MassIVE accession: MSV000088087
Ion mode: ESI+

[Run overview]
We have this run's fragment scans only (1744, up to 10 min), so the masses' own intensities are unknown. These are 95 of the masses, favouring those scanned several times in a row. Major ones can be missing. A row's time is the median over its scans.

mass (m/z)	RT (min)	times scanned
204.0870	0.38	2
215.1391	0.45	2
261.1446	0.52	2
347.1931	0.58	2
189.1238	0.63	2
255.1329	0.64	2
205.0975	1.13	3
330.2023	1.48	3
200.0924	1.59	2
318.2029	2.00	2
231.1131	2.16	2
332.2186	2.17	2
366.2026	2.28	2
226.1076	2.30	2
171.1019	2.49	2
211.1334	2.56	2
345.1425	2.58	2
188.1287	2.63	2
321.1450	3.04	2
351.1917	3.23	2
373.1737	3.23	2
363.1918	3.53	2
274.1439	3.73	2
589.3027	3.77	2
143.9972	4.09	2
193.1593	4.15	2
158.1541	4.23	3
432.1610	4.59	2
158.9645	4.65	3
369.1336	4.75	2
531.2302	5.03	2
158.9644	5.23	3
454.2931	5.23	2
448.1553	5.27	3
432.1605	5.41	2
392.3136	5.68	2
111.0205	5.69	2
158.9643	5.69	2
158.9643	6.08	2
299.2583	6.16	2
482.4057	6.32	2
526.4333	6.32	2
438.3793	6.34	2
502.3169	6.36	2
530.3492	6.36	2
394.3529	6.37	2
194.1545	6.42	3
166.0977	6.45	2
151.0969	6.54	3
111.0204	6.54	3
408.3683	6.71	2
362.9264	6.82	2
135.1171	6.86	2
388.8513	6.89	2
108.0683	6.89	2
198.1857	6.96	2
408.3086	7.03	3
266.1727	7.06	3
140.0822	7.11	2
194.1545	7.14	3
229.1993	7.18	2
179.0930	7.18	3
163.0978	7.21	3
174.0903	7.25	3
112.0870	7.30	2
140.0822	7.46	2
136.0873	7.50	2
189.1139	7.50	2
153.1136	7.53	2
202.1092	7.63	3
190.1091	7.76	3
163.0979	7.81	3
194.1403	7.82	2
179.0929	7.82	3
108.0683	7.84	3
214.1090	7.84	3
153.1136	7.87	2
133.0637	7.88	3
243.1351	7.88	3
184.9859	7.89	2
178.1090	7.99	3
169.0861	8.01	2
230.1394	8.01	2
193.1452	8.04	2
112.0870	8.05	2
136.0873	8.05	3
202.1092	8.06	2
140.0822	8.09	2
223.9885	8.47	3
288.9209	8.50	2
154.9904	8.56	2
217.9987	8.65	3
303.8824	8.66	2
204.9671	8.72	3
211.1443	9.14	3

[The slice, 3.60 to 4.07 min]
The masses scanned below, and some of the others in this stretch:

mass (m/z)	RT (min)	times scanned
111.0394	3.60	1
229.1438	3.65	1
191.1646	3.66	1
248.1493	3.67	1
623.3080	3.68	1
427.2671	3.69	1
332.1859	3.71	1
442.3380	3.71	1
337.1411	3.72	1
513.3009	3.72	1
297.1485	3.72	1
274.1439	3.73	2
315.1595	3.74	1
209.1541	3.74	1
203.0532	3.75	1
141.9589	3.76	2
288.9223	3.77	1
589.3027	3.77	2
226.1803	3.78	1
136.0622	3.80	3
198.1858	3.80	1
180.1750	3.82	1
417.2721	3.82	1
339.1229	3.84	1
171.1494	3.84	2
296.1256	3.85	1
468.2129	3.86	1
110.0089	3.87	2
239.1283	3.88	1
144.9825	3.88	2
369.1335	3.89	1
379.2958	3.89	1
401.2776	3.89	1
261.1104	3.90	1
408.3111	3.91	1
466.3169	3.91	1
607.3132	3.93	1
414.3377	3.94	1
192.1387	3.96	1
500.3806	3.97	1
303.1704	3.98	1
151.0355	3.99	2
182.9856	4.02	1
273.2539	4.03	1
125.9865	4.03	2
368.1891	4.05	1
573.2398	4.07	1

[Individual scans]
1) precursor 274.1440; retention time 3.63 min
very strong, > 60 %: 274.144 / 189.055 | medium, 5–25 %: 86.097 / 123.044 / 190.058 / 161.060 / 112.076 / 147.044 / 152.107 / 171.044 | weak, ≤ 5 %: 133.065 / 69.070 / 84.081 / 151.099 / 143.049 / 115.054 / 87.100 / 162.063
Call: [M+H]+ of C16H19NO3; best candidate, uncertain: O=C(C=CC=Cc1ccc(O)c(O)c1)N1CCCCC1.
Ranked candidates for C16H19NO3 [M+H]+:
O=C(C=CC=Cc1ccc(O)c(O)c1)N1CCCCC1: 0.66
other: 0.34
Fragment ions:
69.070 C5H9+
84.081 C5H10N+
86.097 C5H12N+
112.076 C6H10NO+
123.044 C7H7O2+
133.065 C9H9O+
147.044 C9H7O2+
152.107 C9H14NO+
161.060 C10H9O2+
171.044 C11H7O2+
189.055 C11H9O3+ loss of C5H11N
274.144 C16H20NO3+ precursor

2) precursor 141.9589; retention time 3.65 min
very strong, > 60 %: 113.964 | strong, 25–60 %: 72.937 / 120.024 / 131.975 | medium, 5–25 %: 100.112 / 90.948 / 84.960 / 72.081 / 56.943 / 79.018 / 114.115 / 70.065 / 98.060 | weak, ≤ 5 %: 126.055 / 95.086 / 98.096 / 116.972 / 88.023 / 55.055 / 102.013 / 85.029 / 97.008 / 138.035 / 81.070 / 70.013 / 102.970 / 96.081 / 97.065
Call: Likely inorganic or metal-containing ion.

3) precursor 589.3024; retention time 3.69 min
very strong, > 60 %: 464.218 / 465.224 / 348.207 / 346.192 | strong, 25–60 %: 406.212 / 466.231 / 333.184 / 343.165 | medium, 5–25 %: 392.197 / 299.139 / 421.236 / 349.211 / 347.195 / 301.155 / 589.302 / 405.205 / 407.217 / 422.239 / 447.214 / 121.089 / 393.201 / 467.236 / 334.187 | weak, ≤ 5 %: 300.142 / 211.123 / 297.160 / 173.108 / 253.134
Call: Ion C33H41N4O6+, likely [M+H]+ of C33H40N4O6; structure open. Class: Tetrapyrroles and derivatives.
Ranked candidates for C33H40N4O6 [M+H]+:
CC=C1C(=CC2=NC(=Cc3[nH]c(CC4NC(=O)C(CC)=C4C)c(C)c3CCC(=O)O)C(CCC(=O)O)=C2C)NC(=O)C1C (in silico): 0.13
other: 0.87
Fragment ions:
211.123 C14H15N2+
297.160 C18H21N2O2+
299.139 C17H19N2O3+
301.155 C17H21N2O3+
333.184 C21H23N3O+•
343.165 C19H23N2O4+
346.192 C22H24N3O+
348.207 C22H26N3O+
392.197 C23H26N3O3+
405.205 C24H27N3O3+•
406.212 C24H28N3O3+
421.236 C25H31N3O3+•
464.218 C26H30N3O5+
589.302 C33H41N4O6+ precursor

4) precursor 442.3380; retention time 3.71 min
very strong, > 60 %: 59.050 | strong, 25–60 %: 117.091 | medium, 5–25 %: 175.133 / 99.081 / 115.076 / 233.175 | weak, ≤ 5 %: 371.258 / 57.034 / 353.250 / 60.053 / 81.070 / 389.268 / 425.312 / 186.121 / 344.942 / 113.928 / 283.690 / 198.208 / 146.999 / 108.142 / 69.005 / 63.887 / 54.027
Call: [M+NH4]+ of C21H44O8, probably PPG (7), CC(O)COC(C)COC(C)COC(C)COC(C)COC(C)COC(C)CO. Class: Organooxygen compounds.
Ranked candidates for C21H44O8 [M+NH4]+:
PPG (7), CC(O)COC(C)COC(C)COC(C)COC(C)COC(C)COC(C)CO: 0.84
CC(O)COCC(C)OCC(C)OCC(C)OCC(C)OCC(C)OCC(C)O: 0.03
other: 0.13
Fragment ions:
59.050 C3H7O+
99.081 C6H11O+
115.076 C6H11O2+
117.091 C6H13O2+
175.133 C9H19O3+
233.175 C12H25O4+

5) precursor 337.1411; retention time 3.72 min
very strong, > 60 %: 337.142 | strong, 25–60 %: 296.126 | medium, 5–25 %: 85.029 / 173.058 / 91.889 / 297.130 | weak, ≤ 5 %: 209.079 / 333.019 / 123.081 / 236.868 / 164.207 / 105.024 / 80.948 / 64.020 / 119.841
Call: Ion formula C19H22NaO4+; adduct and structure open. Another ion of the same compound would help confirm this.

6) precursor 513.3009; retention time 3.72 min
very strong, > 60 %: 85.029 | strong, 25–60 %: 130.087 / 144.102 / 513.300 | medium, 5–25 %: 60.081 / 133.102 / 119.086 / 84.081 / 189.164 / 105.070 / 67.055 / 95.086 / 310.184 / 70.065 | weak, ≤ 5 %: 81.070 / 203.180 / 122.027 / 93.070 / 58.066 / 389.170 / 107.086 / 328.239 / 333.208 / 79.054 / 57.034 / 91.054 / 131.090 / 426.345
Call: Small ions: 144.102 C7H14NO2+, 133.102 C10H13+, 130.087 C6H12NO2+, 119.086 C9H11+, 105.070 C8H9+, 95.086 C7H11+, 85.029 C4H5O2+, 84.081 C5H10N+, 70.065 C4H8N+, 67.055 C5H7+, 60.081 C3H10N+.

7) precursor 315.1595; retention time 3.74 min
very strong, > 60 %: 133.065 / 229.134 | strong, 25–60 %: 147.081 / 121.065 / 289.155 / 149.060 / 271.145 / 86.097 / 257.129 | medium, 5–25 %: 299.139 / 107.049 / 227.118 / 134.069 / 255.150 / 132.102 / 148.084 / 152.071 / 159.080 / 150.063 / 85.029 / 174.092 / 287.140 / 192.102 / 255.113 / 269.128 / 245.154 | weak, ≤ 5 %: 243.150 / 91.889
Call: Small ions: 152.071 C8H10NO2+, 132.102 C6H14NO2+, 121.065 C8H9O+, 107.049 C7H7O+, 86.097 C5H12N+, 85.029 C4H5O2+.

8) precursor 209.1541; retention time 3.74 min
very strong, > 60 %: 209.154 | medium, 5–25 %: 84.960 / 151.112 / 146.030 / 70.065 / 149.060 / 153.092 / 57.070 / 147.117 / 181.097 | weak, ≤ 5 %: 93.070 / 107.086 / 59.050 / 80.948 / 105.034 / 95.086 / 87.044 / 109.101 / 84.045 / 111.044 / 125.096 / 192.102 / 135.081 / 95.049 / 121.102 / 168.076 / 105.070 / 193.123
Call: Neutral losses: C4H8 to 153.092. Small ions: 153.092 C9H13O2+, 151.112 C10H15O+, 147.117 C11H15+, 135.081 C9H11O+, 125.096 C8H13O+, 121.102 C9H13+, 111.044 C6H7O2+, 109.101 C8H13+, 107.086 C8H11+, 105.070 C8H9+, 95.086 C7H11+, 95.049 C6H7O+, 93.070 C7H9+, 87.044 C4H7O2+, 59.050 C3H7O+, 57.070 C4H9+.

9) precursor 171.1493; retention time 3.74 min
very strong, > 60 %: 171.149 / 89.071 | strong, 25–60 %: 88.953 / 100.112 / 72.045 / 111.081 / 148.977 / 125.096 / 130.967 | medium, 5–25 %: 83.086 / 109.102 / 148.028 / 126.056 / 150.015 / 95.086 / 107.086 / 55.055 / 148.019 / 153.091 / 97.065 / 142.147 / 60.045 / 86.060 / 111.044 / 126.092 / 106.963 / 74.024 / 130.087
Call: Ion C9H19N2O+, likely [M+H]+ of C9H18N2O; structure open.
Fragment ions:
55.055 C4H7+
60.045 C2H6NO+
72.045 C3H6NO+ loss of C6H13N
83.086 C6H11+ loss of C3H8N2O
86.060 C4H8NO+ loss of C5H11N
89.071 C3H9N2O+ loss of C6H10
95.086 C7H11+ loss of C2H8N2O
97.065 C6H9O+ loss of C3H10N2
100.112 C6H14N+ loss of C3H5NO
107.086 C8H11+
109.102 C8H13+ loss of CH6N2O
111.081 C7H11O+ loss of C2H8N2
125.096 C8H13O+ loss of CH6N2
126.092 C7H12NO+ loss of C2H7N
171.149 C9H19N2O+ precursor

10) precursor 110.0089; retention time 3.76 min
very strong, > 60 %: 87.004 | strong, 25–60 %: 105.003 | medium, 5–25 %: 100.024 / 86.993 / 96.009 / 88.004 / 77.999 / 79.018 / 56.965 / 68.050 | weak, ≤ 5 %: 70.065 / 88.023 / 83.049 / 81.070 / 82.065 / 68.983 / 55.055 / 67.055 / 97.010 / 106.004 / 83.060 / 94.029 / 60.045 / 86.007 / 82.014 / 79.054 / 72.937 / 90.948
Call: Probably not a sample metabolite as such: magnesium adduct ion, MgC3H4NO2+.

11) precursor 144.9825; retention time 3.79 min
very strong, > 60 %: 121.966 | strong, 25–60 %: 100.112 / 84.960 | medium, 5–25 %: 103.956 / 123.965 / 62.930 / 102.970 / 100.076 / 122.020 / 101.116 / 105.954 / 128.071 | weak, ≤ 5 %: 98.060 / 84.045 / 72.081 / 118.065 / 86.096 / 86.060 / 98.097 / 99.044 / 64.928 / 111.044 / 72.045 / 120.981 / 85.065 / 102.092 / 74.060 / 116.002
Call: Likely inorganic or metal-containing ion.

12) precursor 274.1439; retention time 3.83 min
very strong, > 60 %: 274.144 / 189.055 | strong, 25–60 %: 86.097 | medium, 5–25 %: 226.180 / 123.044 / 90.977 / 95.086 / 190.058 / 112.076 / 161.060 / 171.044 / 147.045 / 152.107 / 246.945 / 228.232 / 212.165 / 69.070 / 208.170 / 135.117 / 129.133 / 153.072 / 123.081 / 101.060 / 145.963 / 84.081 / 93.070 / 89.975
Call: [M+H]+ of C16H19NO3; best candidate, uncertain: O=C(C=CC=Cc1ccc(O)c(O)c1)N1CCCCC1.
Ranked candidates for C16H19NO3 [M+H]+:
O=C(C=CC=Cc1ccc(O)c(O)c1)N1CCCCC1: 0.62
other: 0.38
Fragment ions:
69.070 C5H9+
84.081 C5H10N+
86.097 C5H12N+
93.070 C7H9+
95.086 C7H11+
101.060 C5H9O2+
112.076 C6H10NO+
123.044 C7H7O2+
123.081 C8H11O+
135.117 C10H15+
147.045 C9H7O2+
152.107 C9H14NO+
161.060 C10H9O2+
171.044 C11H7O2+
189.055 C11H9O3+ loss of C5H11N
274.144 C16H20NO3+ precursor

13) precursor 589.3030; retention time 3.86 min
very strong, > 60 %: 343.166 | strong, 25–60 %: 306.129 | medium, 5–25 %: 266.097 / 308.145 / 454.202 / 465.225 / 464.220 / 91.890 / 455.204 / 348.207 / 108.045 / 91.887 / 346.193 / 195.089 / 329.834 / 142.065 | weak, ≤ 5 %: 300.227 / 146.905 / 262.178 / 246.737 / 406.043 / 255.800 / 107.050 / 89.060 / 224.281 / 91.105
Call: Ion formula probably C33H41N4O6+. Class: Tetrapyrroles and derivatives.
Ranked candidates for C33H40N4O6 [M+H]+:
C=CC1=C(C)C(CC2=NC(=Cc3[nH]c(CC4NC(=O)C(C)=C4CC)c(C)c3CCC(=O)O)C(CCC(=O)O)=C2C)NC1=O: 0.22
other: 0.78
Fragment ions:
107.050 C7H7O+
108.045 C6H6NO+
142.065 C10H8N+
266.097 C20H12N+
306.129 C23H16N+
308.145 C23H18N+
343.166 C19H23N2O4+
346.193 C22H24N3O+
348.207 C22H26N3O+
454.202 C29H28NO4+
464.220 C26H30N3O5+
465.225 C26H31N3O5+•

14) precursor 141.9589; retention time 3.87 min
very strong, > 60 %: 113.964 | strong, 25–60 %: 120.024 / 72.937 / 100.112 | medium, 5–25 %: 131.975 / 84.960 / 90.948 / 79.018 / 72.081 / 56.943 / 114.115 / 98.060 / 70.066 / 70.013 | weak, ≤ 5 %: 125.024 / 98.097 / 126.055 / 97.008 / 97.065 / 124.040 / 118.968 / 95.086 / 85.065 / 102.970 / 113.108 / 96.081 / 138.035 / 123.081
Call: Probably not a sample metabolite as such: iron adduct ion, FeC3H4NO2+.

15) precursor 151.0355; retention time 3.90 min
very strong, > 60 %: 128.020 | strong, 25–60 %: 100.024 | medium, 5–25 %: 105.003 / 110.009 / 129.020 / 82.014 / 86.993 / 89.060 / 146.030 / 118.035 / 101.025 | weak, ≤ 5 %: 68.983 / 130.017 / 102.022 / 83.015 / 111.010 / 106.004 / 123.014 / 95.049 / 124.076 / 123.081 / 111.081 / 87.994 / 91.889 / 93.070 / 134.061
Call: Probably not a sample metabolite as such: magnesium adduct ion, MgC5H7N2O2+.

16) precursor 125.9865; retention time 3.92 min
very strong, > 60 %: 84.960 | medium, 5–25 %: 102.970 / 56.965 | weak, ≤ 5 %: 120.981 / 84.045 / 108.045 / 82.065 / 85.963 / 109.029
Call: Probably not a sample metabolite as such: calcium adduct ion, CaC3H4NO2+.

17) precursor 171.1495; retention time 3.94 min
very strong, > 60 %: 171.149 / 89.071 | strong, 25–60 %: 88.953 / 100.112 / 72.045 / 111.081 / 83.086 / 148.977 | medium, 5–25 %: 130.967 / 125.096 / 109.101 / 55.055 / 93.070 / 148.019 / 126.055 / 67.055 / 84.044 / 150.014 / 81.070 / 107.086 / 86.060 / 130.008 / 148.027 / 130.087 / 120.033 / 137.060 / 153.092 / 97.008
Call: Ion formula probably C9H19N2O+.
Fragment ions:
55.055 C4H7+
67.055 C5H7+
72.045 C3H6NO+ loss of C6H13N
81.070 C6H9+ loss of C3H10N2O
83.086 C6H11+ loss of C3H8N2O
84.044 C4H6NO+ loss of C5H13N
86.060 C4H8NO+ loss of C5H11N
89.071 C3H9N2O+ loss of C6H10
93.070 C7H9+
100.112 C6H14N+ loss of C3H5NO
107.086 C8H11+
109.101 C8H13+ loss of CH6N2O
111.081 C7H11O+ loss of C2H8N2
125.096 C8H13O+ loss of CH6N2
171.149 C9H19N2O+ precursor

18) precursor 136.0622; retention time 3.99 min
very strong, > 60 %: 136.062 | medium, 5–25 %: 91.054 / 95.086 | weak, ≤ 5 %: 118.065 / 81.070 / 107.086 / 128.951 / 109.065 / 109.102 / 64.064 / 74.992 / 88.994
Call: Ion formula probably C5H6N5+.

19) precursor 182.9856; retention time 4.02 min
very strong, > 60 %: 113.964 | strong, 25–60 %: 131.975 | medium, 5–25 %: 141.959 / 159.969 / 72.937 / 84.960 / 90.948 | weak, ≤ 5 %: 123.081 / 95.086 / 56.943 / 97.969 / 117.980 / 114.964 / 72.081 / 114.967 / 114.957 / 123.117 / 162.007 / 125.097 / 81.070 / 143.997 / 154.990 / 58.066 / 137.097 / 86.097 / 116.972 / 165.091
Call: Likely inorganic or metal-containing ion.

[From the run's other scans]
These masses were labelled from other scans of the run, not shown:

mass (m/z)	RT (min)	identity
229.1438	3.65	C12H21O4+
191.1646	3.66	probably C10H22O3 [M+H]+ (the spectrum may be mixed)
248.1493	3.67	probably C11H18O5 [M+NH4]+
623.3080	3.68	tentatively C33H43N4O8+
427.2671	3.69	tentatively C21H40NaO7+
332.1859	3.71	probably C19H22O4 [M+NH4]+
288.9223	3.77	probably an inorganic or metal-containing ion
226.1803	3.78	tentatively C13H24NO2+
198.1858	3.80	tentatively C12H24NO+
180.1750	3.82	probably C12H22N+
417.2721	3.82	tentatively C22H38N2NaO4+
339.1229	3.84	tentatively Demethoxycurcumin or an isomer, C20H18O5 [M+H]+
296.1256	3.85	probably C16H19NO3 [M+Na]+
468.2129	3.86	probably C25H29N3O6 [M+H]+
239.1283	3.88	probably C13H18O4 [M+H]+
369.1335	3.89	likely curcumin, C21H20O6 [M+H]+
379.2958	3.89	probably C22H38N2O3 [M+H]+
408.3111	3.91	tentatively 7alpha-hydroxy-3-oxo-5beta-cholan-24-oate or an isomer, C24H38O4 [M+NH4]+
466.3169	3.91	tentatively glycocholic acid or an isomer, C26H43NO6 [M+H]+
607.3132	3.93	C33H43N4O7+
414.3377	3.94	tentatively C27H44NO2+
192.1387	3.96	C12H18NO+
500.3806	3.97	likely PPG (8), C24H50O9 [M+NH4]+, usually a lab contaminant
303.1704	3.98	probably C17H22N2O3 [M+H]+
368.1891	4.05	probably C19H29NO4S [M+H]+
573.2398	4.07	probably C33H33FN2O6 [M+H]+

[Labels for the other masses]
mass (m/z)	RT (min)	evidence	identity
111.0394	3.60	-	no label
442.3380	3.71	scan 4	likely PPG (7), C21H44O8 [M+NH4]+, usually a lab contaminant
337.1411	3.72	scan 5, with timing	probably [M+Na]+ of the molecule that gives 332.1859 (C19H22O4)
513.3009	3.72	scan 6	no label
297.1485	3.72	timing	probably [M+H-H2O]+ of the molecule that gives 332.1859 (C19H22O4)
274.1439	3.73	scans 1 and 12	tentatively O=C(C=CC=Cc1ccc(O)c(O)c1)N1CCCCC1, C16H19NO3 [M+H]+
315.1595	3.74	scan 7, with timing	probably [M+H]+ of the molecule that gives 332.1859 (C19H22O4)
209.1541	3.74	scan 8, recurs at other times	no label (perhaps background, or a peak's tail)
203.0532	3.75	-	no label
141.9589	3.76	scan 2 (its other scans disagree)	probably an inorganic or metal-containing ion
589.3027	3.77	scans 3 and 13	probably C33H40N4O6 [M+H]+
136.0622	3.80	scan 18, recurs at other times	tentatively C5H6N5+ (perhaps background, or a peak's tail)
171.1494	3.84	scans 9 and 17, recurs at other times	probably C9H18N2O [M+H]+ (perhaps background, or a peak's tail)
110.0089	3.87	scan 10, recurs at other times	probably a magnesium adduct ion (perhaps background, or a peak's tail)
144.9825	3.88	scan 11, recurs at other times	probably an inorganic or metal-containing ion (perhaps background, or a peak's tail)
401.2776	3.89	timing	probably [M+Na]+ of the molecule that gives 379.2958 (C22H38N2O3)
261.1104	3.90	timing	probably [M+Na]+ of the molecule that gives 239.1283 (C13H18O4)
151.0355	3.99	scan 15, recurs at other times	probably a magnesium adduct ion (perhaps background, or a peak's tail)
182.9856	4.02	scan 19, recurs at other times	probably an inorganic or metal-containing ion (perhaps background, or a peak's tail)
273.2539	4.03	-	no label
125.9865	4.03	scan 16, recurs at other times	probably a calcium adduct ion (perhaps background, or a peak's tail)

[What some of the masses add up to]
- At 3.71 min, 4 masses probably come from one molecule, C19H22O4: 332.1859 [M+NH4]+, 315.1595 [M+H]+, 337.1411 [M+Na]+ and 297.1485 [M+H-H2O]+.
- At 3.88 min, 2 masses probably come from one molecule, C13H18O4: 239.1283 [M+H]+ and 261.1104 [M+Na]+.
- At 3.89 min, 2 masses probably come from one molecule, C22H38N2O3: 379.2958 [M+H]+ and 401.2776 [M+Na]+.